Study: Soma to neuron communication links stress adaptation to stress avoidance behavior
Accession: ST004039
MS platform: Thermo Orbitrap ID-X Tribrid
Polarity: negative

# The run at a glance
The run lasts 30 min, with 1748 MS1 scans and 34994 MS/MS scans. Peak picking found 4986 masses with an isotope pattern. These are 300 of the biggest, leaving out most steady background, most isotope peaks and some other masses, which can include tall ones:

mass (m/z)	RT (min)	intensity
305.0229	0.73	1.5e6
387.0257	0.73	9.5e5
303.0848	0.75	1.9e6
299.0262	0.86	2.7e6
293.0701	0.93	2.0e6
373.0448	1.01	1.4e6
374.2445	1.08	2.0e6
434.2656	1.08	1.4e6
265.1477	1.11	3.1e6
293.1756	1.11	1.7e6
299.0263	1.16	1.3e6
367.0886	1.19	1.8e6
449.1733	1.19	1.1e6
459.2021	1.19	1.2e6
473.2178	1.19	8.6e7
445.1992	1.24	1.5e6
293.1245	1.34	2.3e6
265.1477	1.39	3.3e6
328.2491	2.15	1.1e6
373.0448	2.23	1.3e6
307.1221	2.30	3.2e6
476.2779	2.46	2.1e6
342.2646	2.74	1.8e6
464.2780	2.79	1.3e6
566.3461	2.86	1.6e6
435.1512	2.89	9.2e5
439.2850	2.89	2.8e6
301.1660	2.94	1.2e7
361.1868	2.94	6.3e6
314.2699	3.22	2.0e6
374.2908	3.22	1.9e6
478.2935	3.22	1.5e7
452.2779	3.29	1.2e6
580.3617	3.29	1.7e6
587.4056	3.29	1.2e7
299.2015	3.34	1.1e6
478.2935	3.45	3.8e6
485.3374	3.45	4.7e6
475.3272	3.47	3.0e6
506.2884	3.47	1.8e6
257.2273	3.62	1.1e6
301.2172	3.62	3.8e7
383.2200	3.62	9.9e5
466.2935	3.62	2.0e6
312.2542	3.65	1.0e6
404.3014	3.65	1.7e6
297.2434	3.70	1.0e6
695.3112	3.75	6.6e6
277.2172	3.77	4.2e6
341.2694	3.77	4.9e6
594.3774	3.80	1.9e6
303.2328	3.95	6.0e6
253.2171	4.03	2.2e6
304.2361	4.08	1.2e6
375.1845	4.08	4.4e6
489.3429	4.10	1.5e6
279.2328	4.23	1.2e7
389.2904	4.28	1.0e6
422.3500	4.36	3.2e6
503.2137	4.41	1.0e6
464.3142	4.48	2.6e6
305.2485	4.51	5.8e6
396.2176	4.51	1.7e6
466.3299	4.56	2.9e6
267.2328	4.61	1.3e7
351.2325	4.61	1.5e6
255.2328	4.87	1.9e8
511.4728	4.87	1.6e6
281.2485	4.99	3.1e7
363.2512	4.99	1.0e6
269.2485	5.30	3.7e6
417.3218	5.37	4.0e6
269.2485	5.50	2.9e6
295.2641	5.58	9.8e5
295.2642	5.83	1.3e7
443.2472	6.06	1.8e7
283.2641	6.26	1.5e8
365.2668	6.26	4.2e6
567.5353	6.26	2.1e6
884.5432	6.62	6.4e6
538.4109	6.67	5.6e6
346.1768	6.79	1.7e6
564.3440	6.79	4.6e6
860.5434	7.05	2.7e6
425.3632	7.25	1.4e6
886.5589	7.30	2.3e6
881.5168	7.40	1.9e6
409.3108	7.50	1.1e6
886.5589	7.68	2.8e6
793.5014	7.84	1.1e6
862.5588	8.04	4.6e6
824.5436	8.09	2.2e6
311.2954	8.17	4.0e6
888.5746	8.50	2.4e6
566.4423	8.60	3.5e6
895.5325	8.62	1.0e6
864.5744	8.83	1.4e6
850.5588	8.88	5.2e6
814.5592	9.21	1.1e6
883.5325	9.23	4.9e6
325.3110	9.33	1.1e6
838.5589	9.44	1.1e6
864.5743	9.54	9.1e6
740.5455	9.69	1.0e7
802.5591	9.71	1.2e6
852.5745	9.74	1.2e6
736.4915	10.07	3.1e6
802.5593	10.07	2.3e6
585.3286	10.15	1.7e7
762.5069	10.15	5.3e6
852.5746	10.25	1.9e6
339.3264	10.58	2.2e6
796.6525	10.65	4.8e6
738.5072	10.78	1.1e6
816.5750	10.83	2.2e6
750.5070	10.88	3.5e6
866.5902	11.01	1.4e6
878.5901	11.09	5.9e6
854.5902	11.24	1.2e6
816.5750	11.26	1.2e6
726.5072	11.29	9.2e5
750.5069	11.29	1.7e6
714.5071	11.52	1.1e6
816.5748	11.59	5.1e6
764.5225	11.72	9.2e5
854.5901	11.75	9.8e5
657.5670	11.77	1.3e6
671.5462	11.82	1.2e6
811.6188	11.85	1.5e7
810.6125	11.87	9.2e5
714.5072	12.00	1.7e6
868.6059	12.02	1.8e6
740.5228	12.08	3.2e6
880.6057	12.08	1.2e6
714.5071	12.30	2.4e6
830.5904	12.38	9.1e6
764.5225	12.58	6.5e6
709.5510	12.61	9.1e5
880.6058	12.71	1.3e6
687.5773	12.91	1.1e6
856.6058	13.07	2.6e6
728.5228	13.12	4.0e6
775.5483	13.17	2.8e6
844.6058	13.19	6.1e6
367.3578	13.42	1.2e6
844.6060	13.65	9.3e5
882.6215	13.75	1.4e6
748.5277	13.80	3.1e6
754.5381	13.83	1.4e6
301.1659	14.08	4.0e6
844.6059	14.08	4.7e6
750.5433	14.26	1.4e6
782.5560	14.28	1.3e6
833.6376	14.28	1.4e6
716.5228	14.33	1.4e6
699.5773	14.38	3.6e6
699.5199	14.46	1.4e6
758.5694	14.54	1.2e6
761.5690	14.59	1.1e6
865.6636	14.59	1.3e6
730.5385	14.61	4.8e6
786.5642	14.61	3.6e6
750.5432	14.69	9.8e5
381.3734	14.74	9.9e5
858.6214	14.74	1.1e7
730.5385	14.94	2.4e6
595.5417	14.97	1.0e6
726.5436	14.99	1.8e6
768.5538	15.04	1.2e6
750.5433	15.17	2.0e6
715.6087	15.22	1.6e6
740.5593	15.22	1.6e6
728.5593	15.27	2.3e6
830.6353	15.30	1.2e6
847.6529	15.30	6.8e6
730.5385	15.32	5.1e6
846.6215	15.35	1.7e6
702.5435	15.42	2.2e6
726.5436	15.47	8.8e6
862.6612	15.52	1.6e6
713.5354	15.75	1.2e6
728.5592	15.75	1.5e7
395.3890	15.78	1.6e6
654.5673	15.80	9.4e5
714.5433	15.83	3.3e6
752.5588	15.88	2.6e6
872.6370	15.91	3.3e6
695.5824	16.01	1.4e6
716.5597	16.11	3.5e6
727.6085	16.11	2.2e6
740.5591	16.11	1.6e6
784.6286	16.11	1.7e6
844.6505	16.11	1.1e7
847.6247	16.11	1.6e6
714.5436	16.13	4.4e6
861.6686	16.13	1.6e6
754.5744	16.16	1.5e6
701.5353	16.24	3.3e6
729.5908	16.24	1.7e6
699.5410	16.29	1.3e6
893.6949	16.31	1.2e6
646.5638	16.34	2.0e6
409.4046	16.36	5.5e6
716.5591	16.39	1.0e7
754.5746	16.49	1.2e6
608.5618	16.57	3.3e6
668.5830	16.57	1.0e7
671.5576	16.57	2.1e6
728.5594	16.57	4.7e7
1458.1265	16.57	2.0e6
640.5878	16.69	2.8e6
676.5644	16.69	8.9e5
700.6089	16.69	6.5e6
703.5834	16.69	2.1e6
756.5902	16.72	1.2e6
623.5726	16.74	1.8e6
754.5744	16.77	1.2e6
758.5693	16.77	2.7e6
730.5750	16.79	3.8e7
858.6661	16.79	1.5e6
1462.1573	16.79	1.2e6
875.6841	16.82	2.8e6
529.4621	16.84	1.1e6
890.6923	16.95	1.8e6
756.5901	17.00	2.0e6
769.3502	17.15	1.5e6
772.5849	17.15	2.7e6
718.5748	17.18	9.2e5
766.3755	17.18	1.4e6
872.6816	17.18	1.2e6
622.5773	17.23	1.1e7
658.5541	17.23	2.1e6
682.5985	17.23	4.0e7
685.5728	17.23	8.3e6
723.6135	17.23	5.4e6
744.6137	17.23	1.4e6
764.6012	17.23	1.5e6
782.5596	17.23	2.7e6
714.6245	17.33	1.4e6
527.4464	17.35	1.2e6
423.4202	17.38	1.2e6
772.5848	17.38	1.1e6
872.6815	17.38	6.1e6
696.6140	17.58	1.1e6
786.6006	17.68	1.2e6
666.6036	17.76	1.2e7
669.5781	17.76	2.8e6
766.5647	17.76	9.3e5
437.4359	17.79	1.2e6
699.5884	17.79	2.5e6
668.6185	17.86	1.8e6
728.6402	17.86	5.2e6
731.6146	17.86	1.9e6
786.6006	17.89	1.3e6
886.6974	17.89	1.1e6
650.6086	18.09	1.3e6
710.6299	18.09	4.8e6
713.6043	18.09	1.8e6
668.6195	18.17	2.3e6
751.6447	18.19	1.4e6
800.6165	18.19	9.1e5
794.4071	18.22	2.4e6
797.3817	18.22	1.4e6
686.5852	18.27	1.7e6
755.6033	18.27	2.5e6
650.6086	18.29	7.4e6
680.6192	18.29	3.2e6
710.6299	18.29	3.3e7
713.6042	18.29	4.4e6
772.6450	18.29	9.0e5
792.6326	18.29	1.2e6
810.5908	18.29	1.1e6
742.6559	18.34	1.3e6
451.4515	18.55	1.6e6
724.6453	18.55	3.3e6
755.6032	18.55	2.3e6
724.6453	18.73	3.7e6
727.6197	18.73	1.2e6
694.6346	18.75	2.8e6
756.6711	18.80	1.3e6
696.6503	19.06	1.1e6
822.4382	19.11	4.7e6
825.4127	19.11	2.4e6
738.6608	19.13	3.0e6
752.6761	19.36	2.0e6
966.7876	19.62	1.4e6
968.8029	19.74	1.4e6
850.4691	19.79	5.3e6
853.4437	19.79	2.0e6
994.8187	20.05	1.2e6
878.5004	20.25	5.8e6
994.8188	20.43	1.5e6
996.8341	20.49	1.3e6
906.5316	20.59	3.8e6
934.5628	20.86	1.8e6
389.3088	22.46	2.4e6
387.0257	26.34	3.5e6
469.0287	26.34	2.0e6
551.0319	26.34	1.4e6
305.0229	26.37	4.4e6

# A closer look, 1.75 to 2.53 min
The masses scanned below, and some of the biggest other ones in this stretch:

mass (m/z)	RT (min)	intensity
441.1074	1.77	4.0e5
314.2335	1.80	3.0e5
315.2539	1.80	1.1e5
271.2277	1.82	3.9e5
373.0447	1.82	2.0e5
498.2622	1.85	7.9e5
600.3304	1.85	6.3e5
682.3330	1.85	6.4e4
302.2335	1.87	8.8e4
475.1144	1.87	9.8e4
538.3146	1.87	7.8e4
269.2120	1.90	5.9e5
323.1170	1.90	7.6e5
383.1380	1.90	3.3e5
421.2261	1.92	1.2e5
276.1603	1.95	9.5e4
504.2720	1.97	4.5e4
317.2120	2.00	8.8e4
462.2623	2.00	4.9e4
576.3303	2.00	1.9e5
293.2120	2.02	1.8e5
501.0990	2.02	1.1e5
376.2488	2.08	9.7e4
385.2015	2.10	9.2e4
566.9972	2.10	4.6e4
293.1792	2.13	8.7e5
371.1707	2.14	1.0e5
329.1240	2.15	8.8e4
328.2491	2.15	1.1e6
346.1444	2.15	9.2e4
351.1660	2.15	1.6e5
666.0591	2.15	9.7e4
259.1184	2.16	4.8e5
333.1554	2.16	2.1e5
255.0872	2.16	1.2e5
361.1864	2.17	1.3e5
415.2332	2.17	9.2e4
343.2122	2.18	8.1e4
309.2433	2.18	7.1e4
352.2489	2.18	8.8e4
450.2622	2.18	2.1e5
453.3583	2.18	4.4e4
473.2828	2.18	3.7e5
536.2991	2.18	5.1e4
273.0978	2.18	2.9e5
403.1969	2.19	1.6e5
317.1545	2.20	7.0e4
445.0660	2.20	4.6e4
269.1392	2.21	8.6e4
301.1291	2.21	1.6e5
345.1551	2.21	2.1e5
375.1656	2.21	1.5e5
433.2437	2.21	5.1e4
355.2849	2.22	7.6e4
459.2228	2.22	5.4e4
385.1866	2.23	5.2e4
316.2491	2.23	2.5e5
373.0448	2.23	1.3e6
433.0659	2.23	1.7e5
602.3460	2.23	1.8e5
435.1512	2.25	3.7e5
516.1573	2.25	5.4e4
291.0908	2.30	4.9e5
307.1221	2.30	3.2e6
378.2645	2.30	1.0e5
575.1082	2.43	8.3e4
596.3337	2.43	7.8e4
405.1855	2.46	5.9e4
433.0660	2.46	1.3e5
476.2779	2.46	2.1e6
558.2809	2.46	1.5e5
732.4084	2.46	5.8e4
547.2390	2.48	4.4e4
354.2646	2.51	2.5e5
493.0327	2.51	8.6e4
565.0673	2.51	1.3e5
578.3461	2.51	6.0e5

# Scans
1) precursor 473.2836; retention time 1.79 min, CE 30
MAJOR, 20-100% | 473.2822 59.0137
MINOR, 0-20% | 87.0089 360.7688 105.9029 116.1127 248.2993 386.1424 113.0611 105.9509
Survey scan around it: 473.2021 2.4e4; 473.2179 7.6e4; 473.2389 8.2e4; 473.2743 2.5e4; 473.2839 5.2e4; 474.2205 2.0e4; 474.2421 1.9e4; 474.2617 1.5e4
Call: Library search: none. Ranked ion formulas (unconfirmed): C27H41N2O3S- 0.37. The spectrum may be mixed.

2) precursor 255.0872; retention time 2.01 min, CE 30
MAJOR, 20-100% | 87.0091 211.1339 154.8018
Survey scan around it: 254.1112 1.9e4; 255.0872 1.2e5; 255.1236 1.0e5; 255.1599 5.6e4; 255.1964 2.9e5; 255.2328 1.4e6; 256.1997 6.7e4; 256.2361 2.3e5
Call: Best ion formula, uncertain: C12H15O6-. The spectrum may be mixed.

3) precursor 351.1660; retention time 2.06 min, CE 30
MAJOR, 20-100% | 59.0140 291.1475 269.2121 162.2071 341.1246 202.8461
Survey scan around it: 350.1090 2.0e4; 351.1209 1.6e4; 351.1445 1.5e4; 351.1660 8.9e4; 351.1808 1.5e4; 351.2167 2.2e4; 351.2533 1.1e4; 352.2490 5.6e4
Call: Best ion formula, uncertain: C15H27O9-. A better scan would help confirm this.

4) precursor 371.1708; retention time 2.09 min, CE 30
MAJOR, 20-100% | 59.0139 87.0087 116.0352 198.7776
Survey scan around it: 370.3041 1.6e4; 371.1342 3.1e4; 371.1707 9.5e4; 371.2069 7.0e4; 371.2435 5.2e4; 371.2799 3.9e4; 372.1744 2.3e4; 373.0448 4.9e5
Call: Best ion formula, uncertain: C18H27O8-. Confidence 0.85. The spectrum may be mixed.
Annotated peaks:
- 59.0139 C2H3O2-
- 87.0087 C3H3O3-

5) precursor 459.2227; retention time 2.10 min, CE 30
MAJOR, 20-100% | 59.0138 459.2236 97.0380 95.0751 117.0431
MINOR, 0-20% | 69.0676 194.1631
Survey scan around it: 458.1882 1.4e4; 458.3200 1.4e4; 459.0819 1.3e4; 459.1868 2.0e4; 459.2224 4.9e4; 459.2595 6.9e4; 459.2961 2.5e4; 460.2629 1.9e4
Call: Best ion formula, uncertain: C22H35O10-. A better scan would help confirm this. Confidence 0.85. The spectrum may be mixed.
Annotated peaks:
- 59.0138 C2H3O2-
- 459.2236 precursor

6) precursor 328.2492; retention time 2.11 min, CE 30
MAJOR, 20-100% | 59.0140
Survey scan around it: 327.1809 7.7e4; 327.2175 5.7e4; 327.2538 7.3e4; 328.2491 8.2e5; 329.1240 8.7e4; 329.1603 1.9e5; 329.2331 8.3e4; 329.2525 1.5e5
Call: Ion formula C18H34NO4-; adduct and structure open. Confidence 0.99.
Annotated peaks:
- 59.0140 C2H3O2-

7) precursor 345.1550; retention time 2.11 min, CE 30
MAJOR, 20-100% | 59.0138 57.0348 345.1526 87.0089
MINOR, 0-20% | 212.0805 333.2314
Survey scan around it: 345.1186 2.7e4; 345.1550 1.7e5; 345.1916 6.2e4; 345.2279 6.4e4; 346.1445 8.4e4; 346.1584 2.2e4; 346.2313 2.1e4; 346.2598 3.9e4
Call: Best ion formula, uncertain: C16H25O8-. Confidence 0.90.
Annotated peaks:
- 57.0348 C3H5O-
- 59.0138 C2H3O2-
- 87.0089 C3H3O3-
- 345.1526 precursor

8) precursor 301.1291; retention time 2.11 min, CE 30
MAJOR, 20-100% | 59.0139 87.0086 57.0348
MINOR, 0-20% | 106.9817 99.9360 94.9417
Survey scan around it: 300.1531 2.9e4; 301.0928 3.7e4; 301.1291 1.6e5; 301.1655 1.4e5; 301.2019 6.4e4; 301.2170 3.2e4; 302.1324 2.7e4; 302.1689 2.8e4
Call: Ion formula C14H21O7-; adduct and structure open. Confidence 0.98.
Annotated peaks:
- 57.0348 C3H5O-
- 59.0139 C2H3O2-
- 87.0086 C3H3O3-

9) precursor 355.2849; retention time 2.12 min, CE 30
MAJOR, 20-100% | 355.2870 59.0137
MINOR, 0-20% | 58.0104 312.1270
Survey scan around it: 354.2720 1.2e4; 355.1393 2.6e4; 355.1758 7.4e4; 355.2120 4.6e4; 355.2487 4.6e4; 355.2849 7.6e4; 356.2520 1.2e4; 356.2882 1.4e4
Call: Ion formula C21H39O4-; adduct and structure open. Confidence 0.99.
Annotated peaks:
- 59.0137 C2H3O2-
- 355.2870 precursor

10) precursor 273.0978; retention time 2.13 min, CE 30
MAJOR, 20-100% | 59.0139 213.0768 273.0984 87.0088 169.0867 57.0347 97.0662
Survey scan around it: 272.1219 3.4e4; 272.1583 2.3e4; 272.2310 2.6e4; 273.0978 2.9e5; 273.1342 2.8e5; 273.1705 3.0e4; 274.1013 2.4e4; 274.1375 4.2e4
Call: Ion formula C12H17O7-; adduct and structure open. Confidence 0.99.
Annotated peaks:
- 57.0347 C3H5O-
- 59.0139 C2H3O2-
- 87.0088 C3H3O3- (C9H14O4 lost)
- 97.0662 C6H9O- (C6H8O6 lost)
- 169.0867 C9H13O3- (C3H4O4 lost)
- 213.0768 C10H13O5- (C2H4O2 lost)
- 273.0984 precursor

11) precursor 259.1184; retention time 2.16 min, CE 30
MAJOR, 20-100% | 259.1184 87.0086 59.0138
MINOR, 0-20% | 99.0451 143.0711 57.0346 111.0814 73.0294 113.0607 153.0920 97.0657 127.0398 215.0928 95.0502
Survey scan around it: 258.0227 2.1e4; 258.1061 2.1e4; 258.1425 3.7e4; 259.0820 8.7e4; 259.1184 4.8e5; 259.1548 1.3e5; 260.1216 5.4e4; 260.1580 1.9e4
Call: Ion formula C12H19O6-; adduct and structure open. Confidence 1.00.
Annotated peaks:
- 57.0346 C3H5O-
- 59.0138 C2H3O2-
- 73.0294 C3H5O2- (C9H14O4 lost)
- 87.0086 C3H3O3- (C9H16O3 lost)
- 95.0502 C6H7O- (C6H12O5 lost)
- 97.0657 C6H9O- (C6H10O5 lost)
- 99.0451 C5H7O2- (C7H12O4 lost)
- 111.0814 C7H11O- (C5H8O5 lost)
- 113.0607 C6H9O2- (C6H10O4 lost)
- 127.0398 C6H7O3- (C6H12O3 lost)
- 143.0711 C7H11O3- (C5H8O3 lost)
- 153.0920 C9H13O2- (C3H6O4 lost)
- 215.0928 C10H15O5- (C2H4O lost)
- 259.1184 precursor

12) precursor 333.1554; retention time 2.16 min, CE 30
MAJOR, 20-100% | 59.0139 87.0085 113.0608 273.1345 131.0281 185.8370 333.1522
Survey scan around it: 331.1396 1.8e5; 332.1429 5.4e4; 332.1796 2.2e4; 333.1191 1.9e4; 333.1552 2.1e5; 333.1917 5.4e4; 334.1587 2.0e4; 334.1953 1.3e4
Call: Ion formula C15H25O8-; adduct and structure open. Confidence 0.98.
Annotated peaks:
- 59.0139 C2H3O2-
- 87.0085 C3H3O3-
- 113.0608 C6H9O2-
- 273.1345 C13H21O6- (C2H4O2 lost)
- 333.1522 precursor

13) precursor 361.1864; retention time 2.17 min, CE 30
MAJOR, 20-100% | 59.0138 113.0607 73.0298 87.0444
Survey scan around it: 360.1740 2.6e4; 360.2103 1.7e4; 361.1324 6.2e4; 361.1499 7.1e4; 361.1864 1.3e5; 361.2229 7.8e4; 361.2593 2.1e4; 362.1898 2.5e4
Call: Ion formula C17H29O8-; adduct and structure open. Confidence 0.99.
Annotated peaks:
- 59.0138 C2H3O2-
- 73.0298 C3H5O2-
- 87.0444 C4H7O2-
- 113.0607 C6H9O2-

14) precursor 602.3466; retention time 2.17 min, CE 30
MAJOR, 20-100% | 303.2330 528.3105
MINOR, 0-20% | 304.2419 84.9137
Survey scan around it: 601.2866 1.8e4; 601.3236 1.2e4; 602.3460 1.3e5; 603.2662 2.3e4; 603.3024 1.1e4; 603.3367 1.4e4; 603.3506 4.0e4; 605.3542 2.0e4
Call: Likely the lipid LPC 20:4 (C28H50NO7P, [M+CH3COO]-). A better scan would help confirm this. Confidence 0.76.
Annotated peaks:
- 303.2330 C20H31O2-
- 528.3105 C27H47NO7P- (C3H6O2 lost)

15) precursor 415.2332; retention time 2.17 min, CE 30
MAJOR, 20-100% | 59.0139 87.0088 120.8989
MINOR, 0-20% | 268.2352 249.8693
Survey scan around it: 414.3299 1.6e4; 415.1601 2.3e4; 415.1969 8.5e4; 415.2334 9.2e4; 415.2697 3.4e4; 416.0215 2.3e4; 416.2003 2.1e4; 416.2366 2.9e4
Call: Ion formula C21H35O8-; adduct and structure open. Confidence 0.91.
Annotated peaks:
- 59.0139 C2H3O2-
- 87.0088 C3H3O3-

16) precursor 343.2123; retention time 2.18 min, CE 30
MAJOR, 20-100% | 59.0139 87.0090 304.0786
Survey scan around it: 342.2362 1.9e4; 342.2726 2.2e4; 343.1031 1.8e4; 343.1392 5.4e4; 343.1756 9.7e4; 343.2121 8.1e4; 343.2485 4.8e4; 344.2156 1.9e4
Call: Ion formula C18H31O6-; adduct and structure open. Confidence 0.92.
Annotated peaks:
- 59.0139 C2H3O2-
- 87.0090 C3H3O3-

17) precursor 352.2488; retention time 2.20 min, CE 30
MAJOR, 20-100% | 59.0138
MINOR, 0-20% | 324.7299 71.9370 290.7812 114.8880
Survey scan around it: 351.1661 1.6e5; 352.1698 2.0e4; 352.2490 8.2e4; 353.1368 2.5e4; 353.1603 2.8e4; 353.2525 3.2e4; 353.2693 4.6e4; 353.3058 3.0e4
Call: Ion formula C20H34NO4-; adduct and structure open. Confidence 0.97.
Annotated peaks:
- 59.0138 C2H3O2-

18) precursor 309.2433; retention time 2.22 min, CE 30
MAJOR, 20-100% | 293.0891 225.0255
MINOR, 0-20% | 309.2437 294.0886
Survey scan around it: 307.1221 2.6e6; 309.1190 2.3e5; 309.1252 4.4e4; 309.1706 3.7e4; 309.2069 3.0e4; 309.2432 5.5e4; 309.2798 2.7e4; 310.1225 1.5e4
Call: Best ion formula, uncertain: C19H33O3-. Another ion of the same compound would help confirm this. Much of the strong signal is not assigned to this ion. The spectrum may be mixed.

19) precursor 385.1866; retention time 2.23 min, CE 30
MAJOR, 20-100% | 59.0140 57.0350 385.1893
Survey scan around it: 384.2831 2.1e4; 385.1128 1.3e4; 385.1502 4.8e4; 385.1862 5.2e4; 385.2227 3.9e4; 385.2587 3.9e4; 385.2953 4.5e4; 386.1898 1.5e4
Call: Best ion formula, uncertain: C19H29O8-. Confidence 0.75. The spectrum may be mixed.
Annotated peaks:
- 57.0350 C3H5O-
- 59.0140 C2H3O2-
- 385.1893 precursor

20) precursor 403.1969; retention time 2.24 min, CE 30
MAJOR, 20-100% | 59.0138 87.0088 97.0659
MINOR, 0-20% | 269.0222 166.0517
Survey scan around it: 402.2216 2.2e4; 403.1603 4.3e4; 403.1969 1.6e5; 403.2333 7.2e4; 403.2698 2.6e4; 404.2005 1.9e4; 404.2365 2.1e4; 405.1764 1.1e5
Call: Best ion formula, uncertain: C19H31O9-. A better scan would help confirm this. Confidence 0.90.
Annotated peaks:
- 59.0138 C2H3O2-
- 87.0088 C3H3O3-
- 97.0659 C6H9O-

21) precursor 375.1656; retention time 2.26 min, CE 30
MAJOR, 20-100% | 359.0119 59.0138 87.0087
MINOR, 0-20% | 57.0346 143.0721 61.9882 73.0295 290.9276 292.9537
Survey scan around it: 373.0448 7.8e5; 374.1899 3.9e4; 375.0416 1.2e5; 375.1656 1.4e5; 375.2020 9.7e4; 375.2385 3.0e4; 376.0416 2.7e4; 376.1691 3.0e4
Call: Best ion formula, uncertain: C17H27O9-. A better scan would help confirm this. Confidence 0.76. The spectrum may be mixed.
Annotated peaks:
- 57.0346 C3H5O-
- 59.0138 C2H3O2-
- 73.0295 C3H5O2-
- 87.0087 C3H3O3-
- 143.0721 C7H11O3-

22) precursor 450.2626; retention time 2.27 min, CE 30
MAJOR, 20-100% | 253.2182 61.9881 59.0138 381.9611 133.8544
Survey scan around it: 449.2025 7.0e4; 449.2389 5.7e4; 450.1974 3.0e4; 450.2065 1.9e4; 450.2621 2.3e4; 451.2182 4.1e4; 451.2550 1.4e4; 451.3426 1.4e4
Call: Best ion formula, uncertain: C21H41NO7P-. A better scan would help confirm this. Confidence 0.70. The spectrum may be mixed.
Annotated peaks:
- 59.0138 C2H3O2-
- 253.2182 C16H29O2- (C5H12NO5P lost)

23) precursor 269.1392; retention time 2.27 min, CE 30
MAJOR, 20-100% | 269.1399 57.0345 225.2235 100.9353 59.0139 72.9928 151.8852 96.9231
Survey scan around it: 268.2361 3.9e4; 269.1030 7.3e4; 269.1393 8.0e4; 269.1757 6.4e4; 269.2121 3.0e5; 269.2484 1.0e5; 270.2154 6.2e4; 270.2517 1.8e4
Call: Best ion formula, uncertain: C14H21O5-. A better scan would help confirm this. The spectrum may be mixed.

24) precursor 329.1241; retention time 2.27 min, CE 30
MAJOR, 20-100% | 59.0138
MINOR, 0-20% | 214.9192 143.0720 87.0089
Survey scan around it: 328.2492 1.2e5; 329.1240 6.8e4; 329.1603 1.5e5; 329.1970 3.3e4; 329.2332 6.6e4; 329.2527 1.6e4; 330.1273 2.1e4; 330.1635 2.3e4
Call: Best ion formula, uncertain: C15H21O8-. A better scan would help confirm this. Confidence 0.83. The spectrum may be mixed.
Annotated peaks:
- 59.0138 C2H3O2-
- 87.0089 C3H3O3-
- 143.0720 C7H11O3- (C8H10O5 lost)

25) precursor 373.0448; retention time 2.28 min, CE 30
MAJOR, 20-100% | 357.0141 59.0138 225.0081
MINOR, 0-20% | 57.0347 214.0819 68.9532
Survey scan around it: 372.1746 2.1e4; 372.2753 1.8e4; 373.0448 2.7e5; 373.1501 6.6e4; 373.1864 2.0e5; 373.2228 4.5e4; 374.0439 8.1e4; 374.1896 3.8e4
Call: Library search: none. Ranked ion formulas (unconfirmed): C11H17O12S- 0.09. The spectrum may be mixed.

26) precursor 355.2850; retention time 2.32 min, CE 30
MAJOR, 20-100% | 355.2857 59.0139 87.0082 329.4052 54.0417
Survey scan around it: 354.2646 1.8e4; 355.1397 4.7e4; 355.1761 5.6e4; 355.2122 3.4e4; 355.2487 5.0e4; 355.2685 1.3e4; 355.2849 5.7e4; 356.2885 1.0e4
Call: Ion formula C21H39O4-; adduct and structure open. Confidence 0.98.
Annotated peaks:
- 59.0139 C2H3O2-
- 87.0082 C3H3O3-
- 355.2857 precursor

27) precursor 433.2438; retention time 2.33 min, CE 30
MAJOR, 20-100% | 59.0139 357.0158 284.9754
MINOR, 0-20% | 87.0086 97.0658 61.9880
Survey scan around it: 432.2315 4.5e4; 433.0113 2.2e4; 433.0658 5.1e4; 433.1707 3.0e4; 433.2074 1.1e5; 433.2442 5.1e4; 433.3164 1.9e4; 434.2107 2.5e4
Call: Ion formula C21H37O9-; adduct and structure open. Another ion of the same compound would help confirm this. Confidence 0.94.
Annotated peaks:
- 59.0139 C2H3O2-
- 87.0086 C3H3O3-
- 97.0658 C6H9O-

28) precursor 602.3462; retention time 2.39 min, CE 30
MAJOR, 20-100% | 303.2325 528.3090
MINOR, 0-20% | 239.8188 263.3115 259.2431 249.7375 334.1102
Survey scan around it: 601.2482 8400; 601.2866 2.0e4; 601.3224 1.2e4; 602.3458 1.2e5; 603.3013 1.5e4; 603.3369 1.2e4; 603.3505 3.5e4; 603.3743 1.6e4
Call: Likely the lipid LPC 20:4 (C28H50NO7P, [M+CH3COO]-). Confidence 0.79.
Annotated peaks:
- 259.2431 C19H31-
- 303.2325 C20H31O2-
- 528.3090 C27H47NO7P- (C3H6O2 lost)

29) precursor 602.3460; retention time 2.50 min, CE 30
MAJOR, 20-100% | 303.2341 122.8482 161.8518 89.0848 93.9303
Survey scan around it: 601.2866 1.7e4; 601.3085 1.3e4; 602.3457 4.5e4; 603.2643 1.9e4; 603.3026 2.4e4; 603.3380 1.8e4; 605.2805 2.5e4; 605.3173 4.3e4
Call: Best ion formula, uncertain: C30H53NO9P-. A better scan would help confirm this. Much of the strong signal is not assigned to this ion.

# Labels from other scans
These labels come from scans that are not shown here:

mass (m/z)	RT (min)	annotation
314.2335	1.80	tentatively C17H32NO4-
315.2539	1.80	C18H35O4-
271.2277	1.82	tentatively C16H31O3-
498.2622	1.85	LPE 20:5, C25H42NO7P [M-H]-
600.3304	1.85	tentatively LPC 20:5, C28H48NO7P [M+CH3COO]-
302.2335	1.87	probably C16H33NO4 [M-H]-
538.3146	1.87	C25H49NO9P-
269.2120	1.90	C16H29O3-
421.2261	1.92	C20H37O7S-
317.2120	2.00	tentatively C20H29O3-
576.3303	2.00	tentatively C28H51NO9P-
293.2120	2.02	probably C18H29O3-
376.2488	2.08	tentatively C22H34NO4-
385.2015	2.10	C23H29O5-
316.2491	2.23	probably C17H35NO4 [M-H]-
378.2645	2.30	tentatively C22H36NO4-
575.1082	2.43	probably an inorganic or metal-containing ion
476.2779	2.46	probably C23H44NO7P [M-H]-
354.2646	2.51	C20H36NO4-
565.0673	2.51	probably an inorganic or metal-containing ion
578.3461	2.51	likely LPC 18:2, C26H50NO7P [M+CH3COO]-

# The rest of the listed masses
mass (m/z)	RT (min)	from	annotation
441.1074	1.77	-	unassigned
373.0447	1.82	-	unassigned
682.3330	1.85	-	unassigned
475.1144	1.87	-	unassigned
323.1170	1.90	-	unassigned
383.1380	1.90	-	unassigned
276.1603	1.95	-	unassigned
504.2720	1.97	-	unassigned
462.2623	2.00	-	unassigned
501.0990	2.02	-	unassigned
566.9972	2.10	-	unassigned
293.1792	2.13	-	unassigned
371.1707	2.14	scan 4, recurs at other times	tentatively C18H27O8- (the spectrum may be mixed) (perhaps background, or a peak's tail)
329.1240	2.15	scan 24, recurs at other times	tentatively C15H21O8- (the spectrum may be mixed) (perhaps background, or a peak's tail)
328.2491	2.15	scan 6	C18H34NO4-
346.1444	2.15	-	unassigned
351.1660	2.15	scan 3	tentatively C15H27O9-
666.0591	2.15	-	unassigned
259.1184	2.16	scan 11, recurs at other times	C12H19O6- (perhaps background, or a peak's tail)
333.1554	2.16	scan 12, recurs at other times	C15H25O8- (perhaps background, or a peak's tail)
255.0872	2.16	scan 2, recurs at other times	tentatively C12H15O6- (the spectrum may be mixed) (perhaps background, or a peak's tail)
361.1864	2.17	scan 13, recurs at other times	C17H29O8- (perhaps background, or a peak's tail)
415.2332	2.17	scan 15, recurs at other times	C21H35O8- (perhaps background, or a peak's tail)
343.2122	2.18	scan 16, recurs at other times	C18H31O6- (perhaps background, or a peak's tail)
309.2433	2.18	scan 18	tentatively C19H33O3- (the spectrum may be mixed)
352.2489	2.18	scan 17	C20H34NO4-
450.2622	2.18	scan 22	tentatively C21H41NO7P- (the spectrum may be mixed)
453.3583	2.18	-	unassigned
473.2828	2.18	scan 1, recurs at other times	unassigned (perhaps background, or a peak's tail)
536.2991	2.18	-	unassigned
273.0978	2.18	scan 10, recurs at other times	C12H17O7- (perhaps background, or a peak's tail)
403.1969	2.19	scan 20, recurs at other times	tentatively C19H31O9- (perhaps background, or a peak's tail)
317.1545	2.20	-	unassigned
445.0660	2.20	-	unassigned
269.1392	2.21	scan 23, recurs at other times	tentatively C14H21O5- (the spectrum may be mixed) (perhaps background, or a peak's tail)
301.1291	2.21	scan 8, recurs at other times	C14H21O7- (perhaps background, or a peak's tail)
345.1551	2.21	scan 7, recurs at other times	tentatively C16H25O8- (perhaps background, or a peak's tail)
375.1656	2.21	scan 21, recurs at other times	tentatively C17H27O9- (the spectrum may be mixed) (perhaps background, or a peak's tail)
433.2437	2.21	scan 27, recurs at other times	probably C21H37O9- (perhaps background, or a peak's tail)
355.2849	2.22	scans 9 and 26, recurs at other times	C21H39O4- (perhaps background, or a peak's tail)
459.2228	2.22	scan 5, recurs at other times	tentatively C22H35O10- (the spectrum may be mixed) (perhaps background, or a peak's tail)
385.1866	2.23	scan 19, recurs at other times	tentatively C19H29O8- (the spectrum may be mixed) (perhaps background, or a peak's tail)
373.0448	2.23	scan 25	unassigned
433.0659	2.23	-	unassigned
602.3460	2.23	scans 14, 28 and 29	likely LPC 20:4, C28H50NO7P [M+CH3COO]-
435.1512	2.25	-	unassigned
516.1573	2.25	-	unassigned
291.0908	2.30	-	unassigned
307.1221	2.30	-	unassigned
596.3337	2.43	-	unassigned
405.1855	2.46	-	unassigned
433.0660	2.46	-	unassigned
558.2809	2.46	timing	probably [M-H+CH3COONa]- of the molecule that gives 476.2779 (C23H44NO7P)
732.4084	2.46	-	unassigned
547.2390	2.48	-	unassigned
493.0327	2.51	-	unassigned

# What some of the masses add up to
- At 2.46 min, 2 masses probably come from one molecule, C23H44NO7P: 476.2779 [M-H]- and 558.2809 [M-H+CH3COONa]-.